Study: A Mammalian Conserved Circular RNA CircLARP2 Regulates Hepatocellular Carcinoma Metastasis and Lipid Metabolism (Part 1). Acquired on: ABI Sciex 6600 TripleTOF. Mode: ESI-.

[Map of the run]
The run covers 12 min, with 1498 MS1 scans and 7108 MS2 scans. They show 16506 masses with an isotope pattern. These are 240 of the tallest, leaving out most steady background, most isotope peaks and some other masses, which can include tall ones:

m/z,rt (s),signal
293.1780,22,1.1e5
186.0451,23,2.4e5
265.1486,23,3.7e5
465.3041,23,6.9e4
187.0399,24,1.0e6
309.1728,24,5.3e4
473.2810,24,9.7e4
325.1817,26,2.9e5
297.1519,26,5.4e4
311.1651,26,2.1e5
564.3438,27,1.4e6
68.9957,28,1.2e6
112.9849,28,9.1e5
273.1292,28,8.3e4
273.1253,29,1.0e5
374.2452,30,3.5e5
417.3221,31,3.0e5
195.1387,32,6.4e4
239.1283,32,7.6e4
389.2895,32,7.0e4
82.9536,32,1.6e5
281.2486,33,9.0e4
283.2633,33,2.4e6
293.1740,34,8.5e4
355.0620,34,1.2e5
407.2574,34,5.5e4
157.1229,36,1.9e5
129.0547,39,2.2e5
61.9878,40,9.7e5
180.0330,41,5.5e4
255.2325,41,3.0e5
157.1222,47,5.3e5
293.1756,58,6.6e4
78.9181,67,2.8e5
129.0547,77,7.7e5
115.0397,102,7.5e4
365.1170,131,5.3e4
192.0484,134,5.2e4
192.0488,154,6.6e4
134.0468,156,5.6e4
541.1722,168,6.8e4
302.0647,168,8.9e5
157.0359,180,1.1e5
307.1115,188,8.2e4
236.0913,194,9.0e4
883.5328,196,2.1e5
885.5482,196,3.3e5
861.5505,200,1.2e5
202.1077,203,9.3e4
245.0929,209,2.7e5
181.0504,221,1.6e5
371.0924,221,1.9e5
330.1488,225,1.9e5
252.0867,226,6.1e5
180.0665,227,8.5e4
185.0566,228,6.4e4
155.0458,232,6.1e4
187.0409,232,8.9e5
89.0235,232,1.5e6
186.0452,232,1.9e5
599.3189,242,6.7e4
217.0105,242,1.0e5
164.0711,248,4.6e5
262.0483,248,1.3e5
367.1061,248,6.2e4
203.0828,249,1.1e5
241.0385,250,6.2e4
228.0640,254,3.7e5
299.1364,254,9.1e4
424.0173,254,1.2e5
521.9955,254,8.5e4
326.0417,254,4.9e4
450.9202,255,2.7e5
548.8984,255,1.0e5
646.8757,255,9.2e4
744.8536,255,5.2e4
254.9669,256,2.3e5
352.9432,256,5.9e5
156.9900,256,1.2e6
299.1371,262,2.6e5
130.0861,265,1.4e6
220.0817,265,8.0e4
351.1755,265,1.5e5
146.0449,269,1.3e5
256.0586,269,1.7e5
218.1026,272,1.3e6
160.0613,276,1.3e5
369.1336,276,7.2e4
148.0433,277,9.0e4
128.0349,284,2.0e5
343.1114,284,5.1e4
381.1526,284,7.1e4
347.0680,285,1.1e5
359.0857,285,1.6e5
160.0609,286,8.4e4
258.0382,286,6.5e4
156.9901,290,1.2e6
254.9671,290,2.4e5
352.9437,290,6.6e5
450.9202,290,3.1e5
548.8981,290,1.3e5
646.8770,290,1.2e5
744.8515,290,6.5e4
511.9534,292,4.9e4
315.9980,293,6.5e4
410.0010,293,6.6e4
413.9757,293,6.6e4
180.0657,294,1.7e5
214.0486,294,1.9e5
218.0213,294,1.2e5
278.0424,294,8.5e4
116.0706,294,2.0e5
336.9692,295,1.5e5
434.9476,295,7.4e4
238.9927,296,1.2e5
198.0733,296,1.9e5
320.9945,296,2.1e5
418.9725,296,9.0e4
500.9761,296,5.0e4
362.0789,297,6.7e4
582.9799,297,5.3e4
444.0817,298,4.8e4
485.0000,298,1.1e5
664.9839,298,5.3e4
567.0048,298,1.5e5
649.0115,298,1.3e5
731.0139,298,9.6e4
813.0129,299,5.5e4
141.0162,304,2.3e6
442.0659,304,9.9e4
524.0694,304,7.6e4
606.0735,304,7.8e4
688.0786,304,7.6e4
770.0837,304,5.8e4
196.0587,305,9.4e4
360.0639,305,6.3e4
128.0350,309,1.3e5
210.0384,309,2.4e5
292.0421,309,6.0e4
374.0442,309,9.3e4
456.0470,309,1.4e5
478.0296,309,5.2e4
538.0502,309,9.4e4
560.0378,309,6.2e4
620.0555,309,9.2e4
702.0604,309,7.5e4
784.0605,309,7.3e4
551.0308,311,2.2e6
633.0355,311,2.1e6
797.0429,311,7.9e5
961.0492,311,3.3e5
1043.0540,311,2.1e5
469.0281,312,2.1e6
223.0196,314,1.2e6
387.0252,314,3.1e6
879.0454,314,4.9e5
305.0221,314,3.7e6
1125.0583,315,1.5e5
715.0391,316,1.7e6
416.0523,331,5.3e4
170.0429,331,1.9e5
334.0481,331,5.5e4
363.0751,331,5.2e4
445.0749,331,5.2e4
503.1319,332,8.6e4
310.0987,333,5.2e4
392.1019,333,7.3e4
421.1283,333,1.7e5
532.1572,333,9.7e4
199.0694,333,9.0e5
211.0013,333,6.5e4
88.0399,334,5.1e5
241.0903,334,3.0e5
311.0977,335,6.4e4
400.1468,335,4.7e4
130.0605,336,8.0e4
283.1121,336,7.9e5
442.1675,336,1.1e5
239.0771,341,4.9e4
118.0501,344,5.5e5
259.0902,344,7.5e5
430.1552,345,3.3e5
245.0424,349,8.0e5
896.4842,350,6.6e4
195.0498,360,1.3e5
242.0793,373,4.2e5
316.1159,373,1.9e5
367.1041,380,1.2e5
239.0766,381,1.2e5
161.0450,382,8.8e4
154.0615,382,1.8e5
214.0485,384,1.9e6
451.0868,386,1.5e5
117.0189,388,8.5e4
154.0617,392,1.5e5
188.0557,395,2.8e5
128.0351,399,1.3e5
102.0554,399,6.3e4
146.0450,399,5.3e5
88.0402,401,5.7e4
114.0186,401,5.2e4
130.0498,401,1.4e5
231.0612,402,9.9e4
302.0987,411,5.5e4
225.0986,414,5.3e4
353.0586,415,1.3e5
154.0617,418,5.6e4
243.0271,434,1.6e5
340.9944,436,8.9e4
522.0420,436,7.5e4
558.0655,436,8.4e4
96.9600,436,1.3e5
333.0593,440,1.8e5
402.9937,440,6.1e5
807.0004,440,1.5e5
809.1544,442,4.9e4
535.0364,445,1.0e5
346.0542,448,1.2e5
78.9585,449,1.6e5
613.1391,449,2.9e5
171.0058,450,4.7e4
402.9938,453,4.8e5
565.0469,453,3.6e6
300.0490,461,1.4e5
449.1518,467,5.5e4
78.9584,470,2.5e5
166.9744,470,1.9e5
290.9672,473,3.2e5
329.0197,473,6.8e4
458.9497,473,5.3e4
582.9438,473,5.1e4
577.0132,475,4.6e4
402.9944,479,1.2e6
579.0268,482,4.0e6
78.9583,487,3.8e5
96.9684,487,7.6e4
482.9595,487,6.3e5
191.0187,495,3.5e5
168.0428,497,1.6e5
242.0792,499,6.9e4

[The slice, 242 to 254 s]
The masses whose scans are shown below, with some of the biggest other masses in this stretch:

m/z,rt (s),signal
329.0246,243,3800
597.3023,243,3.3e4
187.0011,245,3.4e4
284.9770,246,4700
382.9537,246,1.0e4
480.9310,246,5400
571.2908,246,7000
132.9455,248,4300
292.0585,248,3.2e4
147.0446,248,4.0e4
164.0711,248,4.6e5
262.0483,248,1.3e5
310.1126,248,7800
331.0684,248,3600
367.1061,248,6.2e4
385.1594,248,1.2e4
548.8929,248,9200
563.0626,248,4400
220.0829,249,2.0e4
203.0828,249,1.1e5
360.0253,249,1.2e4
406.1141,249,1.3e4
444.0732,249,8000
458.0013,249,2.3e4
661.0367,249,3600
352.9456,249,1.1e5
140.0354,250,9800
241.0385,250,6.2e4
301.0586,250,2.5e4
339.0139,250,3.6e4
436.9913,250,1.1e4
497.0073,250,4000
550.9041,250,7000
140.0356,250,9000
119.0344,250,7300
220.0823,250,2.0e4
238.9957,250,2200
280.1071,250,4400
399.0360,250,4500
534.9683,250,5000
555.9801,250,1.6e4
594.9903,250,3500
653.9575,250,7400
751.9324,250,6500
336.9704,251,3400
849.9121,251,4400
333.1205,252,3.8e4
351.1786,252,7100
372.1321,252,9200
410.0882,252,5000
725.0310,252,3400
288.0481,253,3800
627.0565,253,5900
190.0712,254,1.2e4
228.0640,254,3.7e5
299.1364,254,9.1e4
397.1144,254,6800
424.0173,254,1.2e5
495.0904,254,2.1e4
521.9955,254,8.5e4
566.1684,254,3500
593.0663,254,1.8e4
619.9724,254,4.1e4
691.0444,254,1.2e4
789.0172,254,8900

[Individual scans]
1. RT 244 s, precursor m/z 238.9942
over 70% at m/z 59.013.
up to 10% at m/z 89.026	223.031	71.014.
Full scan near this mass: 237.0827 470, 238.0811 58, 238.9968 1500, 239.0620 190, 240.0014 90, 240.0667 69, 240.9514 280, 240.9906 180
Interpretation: Candidate ion formulas, none certain: C10H8O3PS-, score 0.30; C9H7N2O2S2-, score 0.16. Small ions: 59.013 C2H3O2-.

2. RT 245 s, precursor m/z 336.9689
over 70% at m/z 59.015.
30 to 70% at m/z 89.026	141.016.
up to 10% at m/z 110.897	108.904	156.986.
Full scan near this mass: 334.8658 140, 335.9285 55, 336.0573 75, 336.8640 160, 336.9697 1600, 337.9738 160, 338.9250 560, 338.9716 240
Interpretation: Probably not a sample metabolite as such: salt cluster ion, C8H12O8NaK2-. (p = 0.82)

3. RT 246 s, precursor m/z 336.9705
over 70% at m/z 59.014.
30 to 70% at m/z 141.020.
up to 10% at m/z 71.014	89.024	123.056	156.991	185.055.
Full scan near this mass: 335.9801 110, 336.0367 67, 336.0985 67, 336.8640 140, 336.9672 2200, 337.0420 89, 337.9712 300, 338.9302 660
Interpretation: Probably not a sample metabolite as such: salt cluster ion, C8H12O8NaK2-. (p = 0.82)

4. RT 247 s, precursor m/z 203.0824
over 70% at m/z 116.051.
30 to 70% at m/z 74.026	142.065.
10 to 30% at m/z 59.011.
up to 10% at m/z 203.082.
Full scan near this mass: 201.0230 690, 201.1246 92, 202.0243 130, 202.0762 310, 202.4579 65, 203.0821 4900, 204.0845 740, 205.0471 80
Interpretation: [M-H]- of C11H12N2O2, probably Tryptophan, NC(Cc1c[nH]c2ccccc12)C(=O)O. (p = 0.89). Likely class: Indoles and derivatives.
Candidates for C11H12N2O2 [M-H]-, with the chance of each: Tryptophan, NC(Cc1c[nH]c2ccccc12)C(=O)O 89%; not listed 11%
Peaks: 74.026 C2H4NO2- glycinate; 116.051 C8H6N- (C3H5NO2 lost); 203.082 C11H11N2O2- precursor

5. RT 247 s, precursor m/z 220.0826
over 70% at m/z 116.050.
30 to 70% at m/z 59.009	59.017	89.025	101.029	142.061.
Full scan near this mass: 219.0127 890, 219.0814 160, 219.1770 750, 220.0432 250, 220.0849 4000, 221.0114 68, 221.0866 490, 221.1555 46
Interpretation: Ion formula probably C8H14NO6-. This scan alone may not settle the call. Much of the strong signal is not assigned to this ion.

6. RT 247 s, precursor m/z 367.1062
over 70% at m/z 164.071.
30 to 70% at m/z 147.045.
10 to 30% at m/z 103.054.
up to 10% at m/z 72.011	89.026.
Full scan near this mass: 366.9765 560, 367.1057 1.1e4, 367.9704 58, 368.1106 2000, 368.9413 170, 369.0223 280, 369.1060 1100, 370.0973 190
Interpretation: Candidate ion formulas, none certain: C16H20N2O6P-, score 0.67. Top candidate: [M-H]- of C16H21N2O6P. If C16H20N2O6P-: assigned product ions: 164.071 C9H10NO2-, 147.045 C9H7O2-, 103.054 C8H7-.

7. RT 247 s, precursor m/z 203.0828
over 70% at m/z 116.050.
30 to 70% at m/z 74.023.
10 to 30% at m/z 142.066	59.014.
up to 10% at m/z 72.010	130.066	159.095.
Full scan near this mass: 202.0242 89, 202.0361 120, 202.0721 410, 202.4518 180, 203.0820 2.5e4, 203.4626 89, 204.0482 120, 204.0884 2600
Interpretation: C11H12N2O2, seen as [M-H]-. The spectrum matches Tryptophan, NC(Cc1c[nH]c2ccccc12)C(=O)O (MSI level 2).
Peaks: 72.010 C2H2NO2-; 116.050 C8H6N- (C3H5NO2 lost); 130.066 C9H8N- (C2H3NO2 lost); 142.066 C10H8N- (CH3NO2 lost)

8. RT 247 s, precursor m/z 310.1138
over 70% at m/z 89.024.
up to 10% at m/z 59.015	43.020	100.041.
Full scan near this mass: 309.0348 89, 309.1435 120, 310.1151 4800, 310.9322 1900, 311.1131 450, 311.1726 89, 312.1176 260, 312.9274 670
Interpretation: Ion formula probably C11H20NO9-. (p = 0.70).
Peaks: 59.015 C2H3O2-; 89.024 C3H5O3-

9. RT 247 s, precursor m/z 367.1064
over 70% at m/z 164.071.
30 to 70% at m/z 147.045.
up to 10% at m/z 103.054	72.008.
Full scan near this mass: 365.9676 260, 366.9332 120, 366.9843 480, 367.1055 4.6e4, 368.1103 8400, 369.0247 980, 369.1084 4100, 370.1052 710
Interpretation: Candidate ion formulas, none certain: C16H20N2O6P-, score 0.35; C23H15N2O3-, score 0.09. Small ions: 72.008 C2H2NO2-.

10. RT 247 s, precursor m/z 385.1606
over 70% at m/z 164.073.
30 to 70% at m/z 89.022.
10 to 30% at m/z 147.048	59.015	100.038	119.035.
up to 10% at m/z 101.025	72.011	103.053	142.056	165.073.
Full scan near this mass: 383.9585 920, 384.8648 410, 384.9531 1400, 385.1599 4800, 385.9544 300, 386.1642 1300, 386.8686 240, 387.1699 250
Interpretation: Small ions: 101.025 C4H5O3-, 59.015 C2H3O2-.

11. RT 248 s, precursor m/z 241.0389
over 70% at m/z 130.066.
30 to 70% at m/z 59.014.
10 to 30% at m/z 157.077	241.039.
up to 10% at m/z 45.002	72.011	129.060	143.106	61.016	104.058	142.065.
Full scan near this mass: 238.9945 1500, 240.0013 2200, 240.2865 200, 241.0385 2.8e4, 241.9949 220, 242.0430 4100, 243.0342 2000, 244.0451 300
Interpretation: Precursor ion composition C6H8F3N4OS-; no structure assigned.

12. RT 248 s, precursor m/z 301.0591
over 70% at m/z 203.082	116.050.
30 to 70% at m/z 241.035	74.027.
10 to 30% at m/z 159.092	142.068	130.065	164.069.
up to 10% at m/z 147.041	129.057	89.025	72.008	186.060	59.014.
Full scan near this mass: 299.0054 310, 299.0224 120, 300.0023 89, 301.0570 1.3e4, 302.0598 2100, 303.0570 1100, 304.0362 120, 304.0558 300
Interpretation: Candidate ion formulas, none certain: C10H13ClF3N2O3-, score 0.15. Neutral losses: H3PO4 to 203.082. Small ions: 89.025 C3H5O3-.

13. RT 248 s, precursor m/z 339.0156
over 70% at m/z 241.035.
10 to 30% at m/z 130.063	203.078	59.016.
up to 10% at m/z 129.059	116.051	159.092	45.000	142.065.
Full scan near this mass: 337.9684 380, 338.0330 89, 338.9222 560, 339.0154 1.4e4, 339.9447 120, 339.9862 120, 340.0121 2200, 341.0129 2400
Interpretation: Candidate ion formulas, none certain: C10H13ClN2O7P-, score 0.10.

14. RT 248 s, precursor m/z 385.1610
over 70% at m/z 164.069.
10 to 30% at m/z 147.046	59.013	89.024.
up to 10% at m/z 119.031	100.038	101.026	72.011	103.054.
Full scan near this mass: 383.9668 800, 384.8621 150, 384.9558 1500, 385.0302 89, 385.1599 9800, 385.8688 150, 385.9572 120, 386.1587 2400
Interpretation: Ion formula probably C17H25N2O8-. (p = 0.59).
Peaks: 59.013 C2H3O2-; 89.024 C3H5O3-; 147.046 C9H7O2-

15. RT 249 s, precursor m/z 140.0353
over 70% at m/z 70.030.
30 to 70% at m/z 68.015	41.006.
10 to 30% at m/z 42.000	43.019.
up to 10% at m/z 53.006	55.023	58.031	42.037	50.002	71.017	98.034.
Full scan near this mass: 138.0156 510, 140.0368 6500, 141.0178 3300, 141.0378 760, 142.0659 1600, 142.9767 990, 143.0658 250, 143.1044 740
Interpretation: Ion C6H6NO3-, likely [M-H]- of C6H7NO3; structure open. (p = 0.93).
Peaks: 42.000 CNO- (C5H6O2 lost); 43.019 C2H3O- (C4H3NO2 lost); 58.031 C2H4NO- (C4H2O2 lost); 68.015 C3H2NO- (C3H4O2 lost); 70.030 C3H4NO- (C3H2O2 lost)

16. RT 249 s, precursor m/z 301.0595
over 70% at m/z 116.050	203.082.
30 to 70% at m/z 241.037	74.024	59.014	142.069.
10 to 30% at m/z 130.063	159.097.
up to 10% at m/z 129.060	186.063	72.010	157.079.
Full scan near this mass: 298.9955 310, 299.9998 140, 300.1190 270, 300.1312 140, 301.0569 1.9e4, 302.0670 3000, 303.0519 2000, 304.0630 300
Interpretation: Candidate ion formulas, none certain: C10H13ClF3N2O3-, score 0.27. Neutral losses: C2H4O2 to 241.037, H3PO4 to 203.082. Small ions: 74.024 C2H4NO2-, 72.010 C2H2NO2-, 59.014 C2H3O2-.

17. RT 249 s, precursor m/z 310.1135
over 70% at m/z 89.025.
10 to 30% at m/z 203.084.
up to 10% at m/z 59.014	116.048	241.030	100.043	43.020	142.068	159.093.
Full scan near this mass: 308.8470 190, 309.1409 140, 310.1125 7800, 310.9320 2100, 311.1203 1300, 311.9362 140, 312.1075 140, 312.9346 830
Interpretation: Ion formula probably C11H20NO9-. (p = 0.70).
Peaks: 59.014 C2H3O2-; 89.025 C3H5O3-

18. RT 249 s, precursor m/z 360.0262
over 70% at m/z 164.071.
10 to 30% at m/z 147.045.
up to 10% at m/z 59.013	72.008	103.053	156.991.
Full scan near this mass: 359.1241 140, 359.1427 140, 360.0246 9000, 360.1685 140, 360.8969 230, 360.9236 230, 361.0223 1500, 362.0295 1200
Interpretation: Ion formula probably C17H15BrNO3-. (p = 0.59).
Candidates for C17H16BrNO3 [M-H]-, with the chance of each: 2-[[2-(3-bromophenyl)acetyl]amino]-3-phenylpropanoic acid, O=C(Cc1cccc(Br)c1)NC(Cc1ccccc1)C(=O)O 11%; O=C(Cc1ccccc1Br)NC(Cc1ccccc1)C(=O)O (in silico) 5%; 2-[[2-(4-bromophenyl)acetyl]amino]-3-phenylpropanoic acid, O=C(Cc1ccc(Br)cc1)NC(Cc1ccccc1)C(=O)O 3%; not listed 81%
Peaks: 59.013 C2H3O2-; 72.008 C2H2NO2-; 147.045 C9H7O2-; 164.071 C9H10NO2-

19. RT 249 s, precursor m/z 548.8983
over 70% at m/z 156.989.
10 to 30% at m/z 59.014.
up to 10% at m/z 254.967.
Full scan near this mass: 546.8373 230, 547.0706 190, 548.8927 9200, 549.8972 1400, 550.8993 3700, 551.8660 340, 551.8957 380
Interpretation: Probably not a sample metabolite as such: salt cluster ion, C6H8O14F6P2Na3-. (p = 0.84)

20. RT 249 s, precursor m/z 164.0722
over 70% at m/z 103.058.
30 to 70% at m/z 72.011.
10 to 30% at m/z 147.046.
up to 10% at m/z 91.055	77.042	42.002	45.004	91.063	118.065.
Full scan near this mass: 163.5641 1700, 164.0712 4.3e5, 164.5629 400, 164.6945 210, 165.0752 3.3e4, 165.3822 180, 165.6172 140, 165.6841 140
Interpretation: Composition C9H10NO2-; not identified further. This scan alone may not settle the call. Much of the strong signal is not assigned to this ion.

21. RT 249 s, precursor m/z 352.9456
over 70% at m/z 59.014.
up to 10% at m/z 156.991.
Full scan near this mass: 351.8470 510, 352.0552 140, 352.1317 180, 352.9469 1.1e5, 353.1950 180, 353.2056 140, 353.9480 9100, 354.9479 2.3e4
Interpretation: Probably not a sample metabolite as such: salt cluster ion, C6H12O10PK2-. (p = 0.96)

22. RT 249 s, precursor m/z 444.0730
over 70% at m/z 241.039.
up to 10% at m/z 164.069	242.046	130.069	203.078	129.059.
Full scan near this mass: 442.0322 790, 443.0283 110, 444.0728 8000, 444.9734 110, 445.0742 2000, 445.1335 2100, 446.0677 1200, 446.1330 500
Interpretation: Candidate ion formulas, none certain: C16H18N3O10S-, score 0.15.

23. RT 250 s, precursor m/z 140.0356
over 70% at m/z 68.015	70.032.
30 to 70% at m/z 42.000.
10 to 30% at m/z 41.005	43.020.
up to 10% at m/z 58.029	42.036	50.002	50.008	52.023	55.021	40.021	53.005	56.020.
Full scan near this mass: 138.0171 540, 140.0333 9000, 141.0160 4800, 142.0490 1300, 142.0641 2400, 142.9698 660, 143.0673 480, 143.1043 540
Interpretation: Ion C6H6NO3-, likely [M-H]- of C6H7NO3; structure open. (p = 0.93).
Peaks: 42.000 CNO- (C5H6O2 lost); 42.036 C2H4N- (C4H2O3 lost); 43.020 C2H3O- (C4H3NO2 lost); 50.002 C3N- (C3H6O3 lost); 58.029 C2H4NO- (C4H2O2 lost); 68.015 C3H2NO- (C3H4O2 lost)

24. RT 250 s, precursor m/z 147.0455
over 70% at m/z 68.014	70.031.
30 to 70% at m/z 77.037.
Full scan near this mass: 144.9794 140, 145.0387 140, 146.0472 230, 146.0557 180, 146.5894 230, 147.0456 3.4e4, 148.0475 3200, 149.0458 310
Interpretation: Ion formula probably C9H7O2-. This scan alone may not settle the call. Much of the strong signal is not assigned to this ion.

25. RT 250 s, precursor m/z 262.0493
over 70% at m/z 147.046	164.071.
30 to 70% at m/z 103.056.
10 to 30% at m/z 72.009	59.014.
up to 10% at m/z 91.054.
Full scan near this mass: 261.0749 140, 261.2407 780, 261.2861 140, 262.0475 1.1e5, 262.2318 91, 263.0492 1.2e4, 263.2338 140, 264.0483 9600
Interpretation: Candidate ion formulas, none certain: C9H13NO6P-, score 0.59; C10H13ClNO5-, score 0.23. Top candidate: [M-H]- of C9H14NO6P. If C9H13NO6P-: fragments: 164.071 C9H10NO2-, 103.056 C8H7-, 91.054 C7H7-, 72.009 C2H2NO2-, 59.014 C2H3O2-. Neutral losses: H3PO4 to 164.071.

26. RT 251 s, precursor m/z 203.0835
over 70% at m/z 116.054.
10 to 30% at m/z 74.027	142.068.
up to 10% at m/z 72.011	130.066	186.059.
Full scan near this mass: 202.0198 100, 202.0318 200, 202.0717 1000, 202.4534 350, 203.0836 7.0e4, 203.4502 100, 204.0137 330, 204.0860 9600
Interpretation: Composition C11H11N2O2-; not identified further. Much of the strong signal is not assigned to this ion.

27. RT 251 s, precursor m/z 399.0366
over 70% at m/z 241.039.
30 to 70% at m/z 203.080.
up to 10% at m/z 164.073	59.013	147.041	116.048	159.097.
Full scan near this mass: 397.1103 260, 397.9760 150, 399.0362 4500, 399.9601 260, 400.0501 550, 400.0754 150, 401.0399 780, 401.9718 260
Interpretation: Small ions: 59.013 C2H3O2-.

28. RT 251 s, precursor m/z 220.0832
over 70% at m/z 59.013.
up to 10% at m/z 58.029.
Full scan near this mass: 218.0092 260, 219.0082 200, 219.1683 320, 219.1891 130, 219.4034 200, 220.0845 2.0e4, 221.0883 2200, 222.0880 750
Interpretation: Tentatively N-acetylglucosamine, CC(=O)NC1C(O)OC(CO)C(O)C1O or a related isomer (C8H15NO6, [M-H]-). (p = 0.52).
Peaks: 59.013 C2H3O2-

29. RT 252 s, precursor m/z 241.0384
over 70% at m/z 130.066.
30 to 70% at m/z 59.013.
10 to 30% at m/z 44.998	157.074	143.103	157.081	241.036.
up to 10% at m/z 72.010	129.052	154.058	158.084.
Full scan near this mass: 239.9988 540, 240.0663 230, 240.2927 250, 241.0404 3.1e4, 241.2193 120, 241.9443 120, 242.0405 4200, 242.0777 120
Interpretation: Candidate ion formulas, none certain: C10H10ClN2O3-, score 0.39. Small ions: 130.066 C9H8N-, 72.010 C2H2NO2-, 59.013 C2H3O2-.

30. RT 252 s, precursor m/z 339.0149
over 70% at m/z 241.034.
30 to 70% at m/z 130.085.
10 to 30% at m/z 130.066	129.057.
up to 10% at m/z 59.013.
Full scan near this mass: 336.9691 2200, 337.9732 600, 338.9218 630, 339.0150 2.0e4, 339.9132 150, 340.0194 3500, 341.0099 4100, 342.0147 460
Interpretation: Small ions: 130.066 C9H8N-, 59.013 C2H3O2-.

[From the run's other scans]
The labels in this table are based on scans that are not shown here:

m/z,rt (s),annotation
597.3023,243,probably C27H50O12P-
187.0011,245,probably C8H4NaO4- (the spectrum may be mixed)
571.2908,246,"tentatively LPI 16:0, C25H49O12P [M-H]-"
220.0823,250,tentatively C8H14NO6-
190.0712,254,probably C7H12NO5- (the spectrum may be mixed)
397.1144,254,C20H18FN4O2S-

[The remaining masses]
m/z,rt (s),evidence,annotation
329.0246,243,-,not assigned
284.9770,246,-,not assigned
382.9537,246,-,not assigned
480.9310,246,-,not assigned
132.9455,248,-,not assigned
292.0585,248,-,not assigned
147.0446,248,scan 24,tentatively C9H7O2- (the spectrum may be mixed)
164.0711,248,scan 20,probably C9H10NO2- (the spectrum may be mixed)
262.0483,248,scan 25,not assigned
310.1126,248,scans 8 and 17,tentatively C11H20NO9-
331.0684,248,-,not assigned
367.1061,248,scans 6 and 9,not assigned
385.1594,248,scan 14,tentatively C17H25N2O8-
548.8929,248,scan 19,probably a salt cluster ion
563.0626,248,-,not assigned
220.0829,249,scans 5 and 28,"tentatively N-acetylglucosamine or an isomer, C8H15NO6 [M-H]-"
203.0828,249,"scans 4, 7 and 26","likely Tryptophan, C11H12N2O2 [M-H]-"
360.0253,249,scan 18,tentatively C17H15BrNO3-
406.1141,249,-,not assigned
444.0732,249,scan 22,not assigned
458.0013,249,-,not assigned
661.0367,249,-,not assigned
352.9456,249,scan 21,probably a salt cluster ion
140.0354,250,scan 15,probably C6H7NO3 [M-H]-
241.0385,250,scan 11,C6H8F3N4OS-
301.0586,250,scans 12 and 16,not assigned
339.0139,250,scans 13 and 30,not assigned
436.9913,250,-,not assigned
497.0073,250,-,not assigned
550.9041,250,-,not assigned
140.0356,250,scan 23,probably C6H7NO3 [M-H]-
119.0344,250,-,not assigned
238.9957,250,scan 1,not assigned
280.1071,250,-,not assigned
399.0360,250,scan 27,not assigned
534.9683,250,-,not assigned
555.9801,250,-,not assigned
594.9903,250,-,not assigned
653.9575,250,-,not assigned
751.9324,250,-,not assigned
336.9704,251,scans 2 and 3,probably a salt cluster ion
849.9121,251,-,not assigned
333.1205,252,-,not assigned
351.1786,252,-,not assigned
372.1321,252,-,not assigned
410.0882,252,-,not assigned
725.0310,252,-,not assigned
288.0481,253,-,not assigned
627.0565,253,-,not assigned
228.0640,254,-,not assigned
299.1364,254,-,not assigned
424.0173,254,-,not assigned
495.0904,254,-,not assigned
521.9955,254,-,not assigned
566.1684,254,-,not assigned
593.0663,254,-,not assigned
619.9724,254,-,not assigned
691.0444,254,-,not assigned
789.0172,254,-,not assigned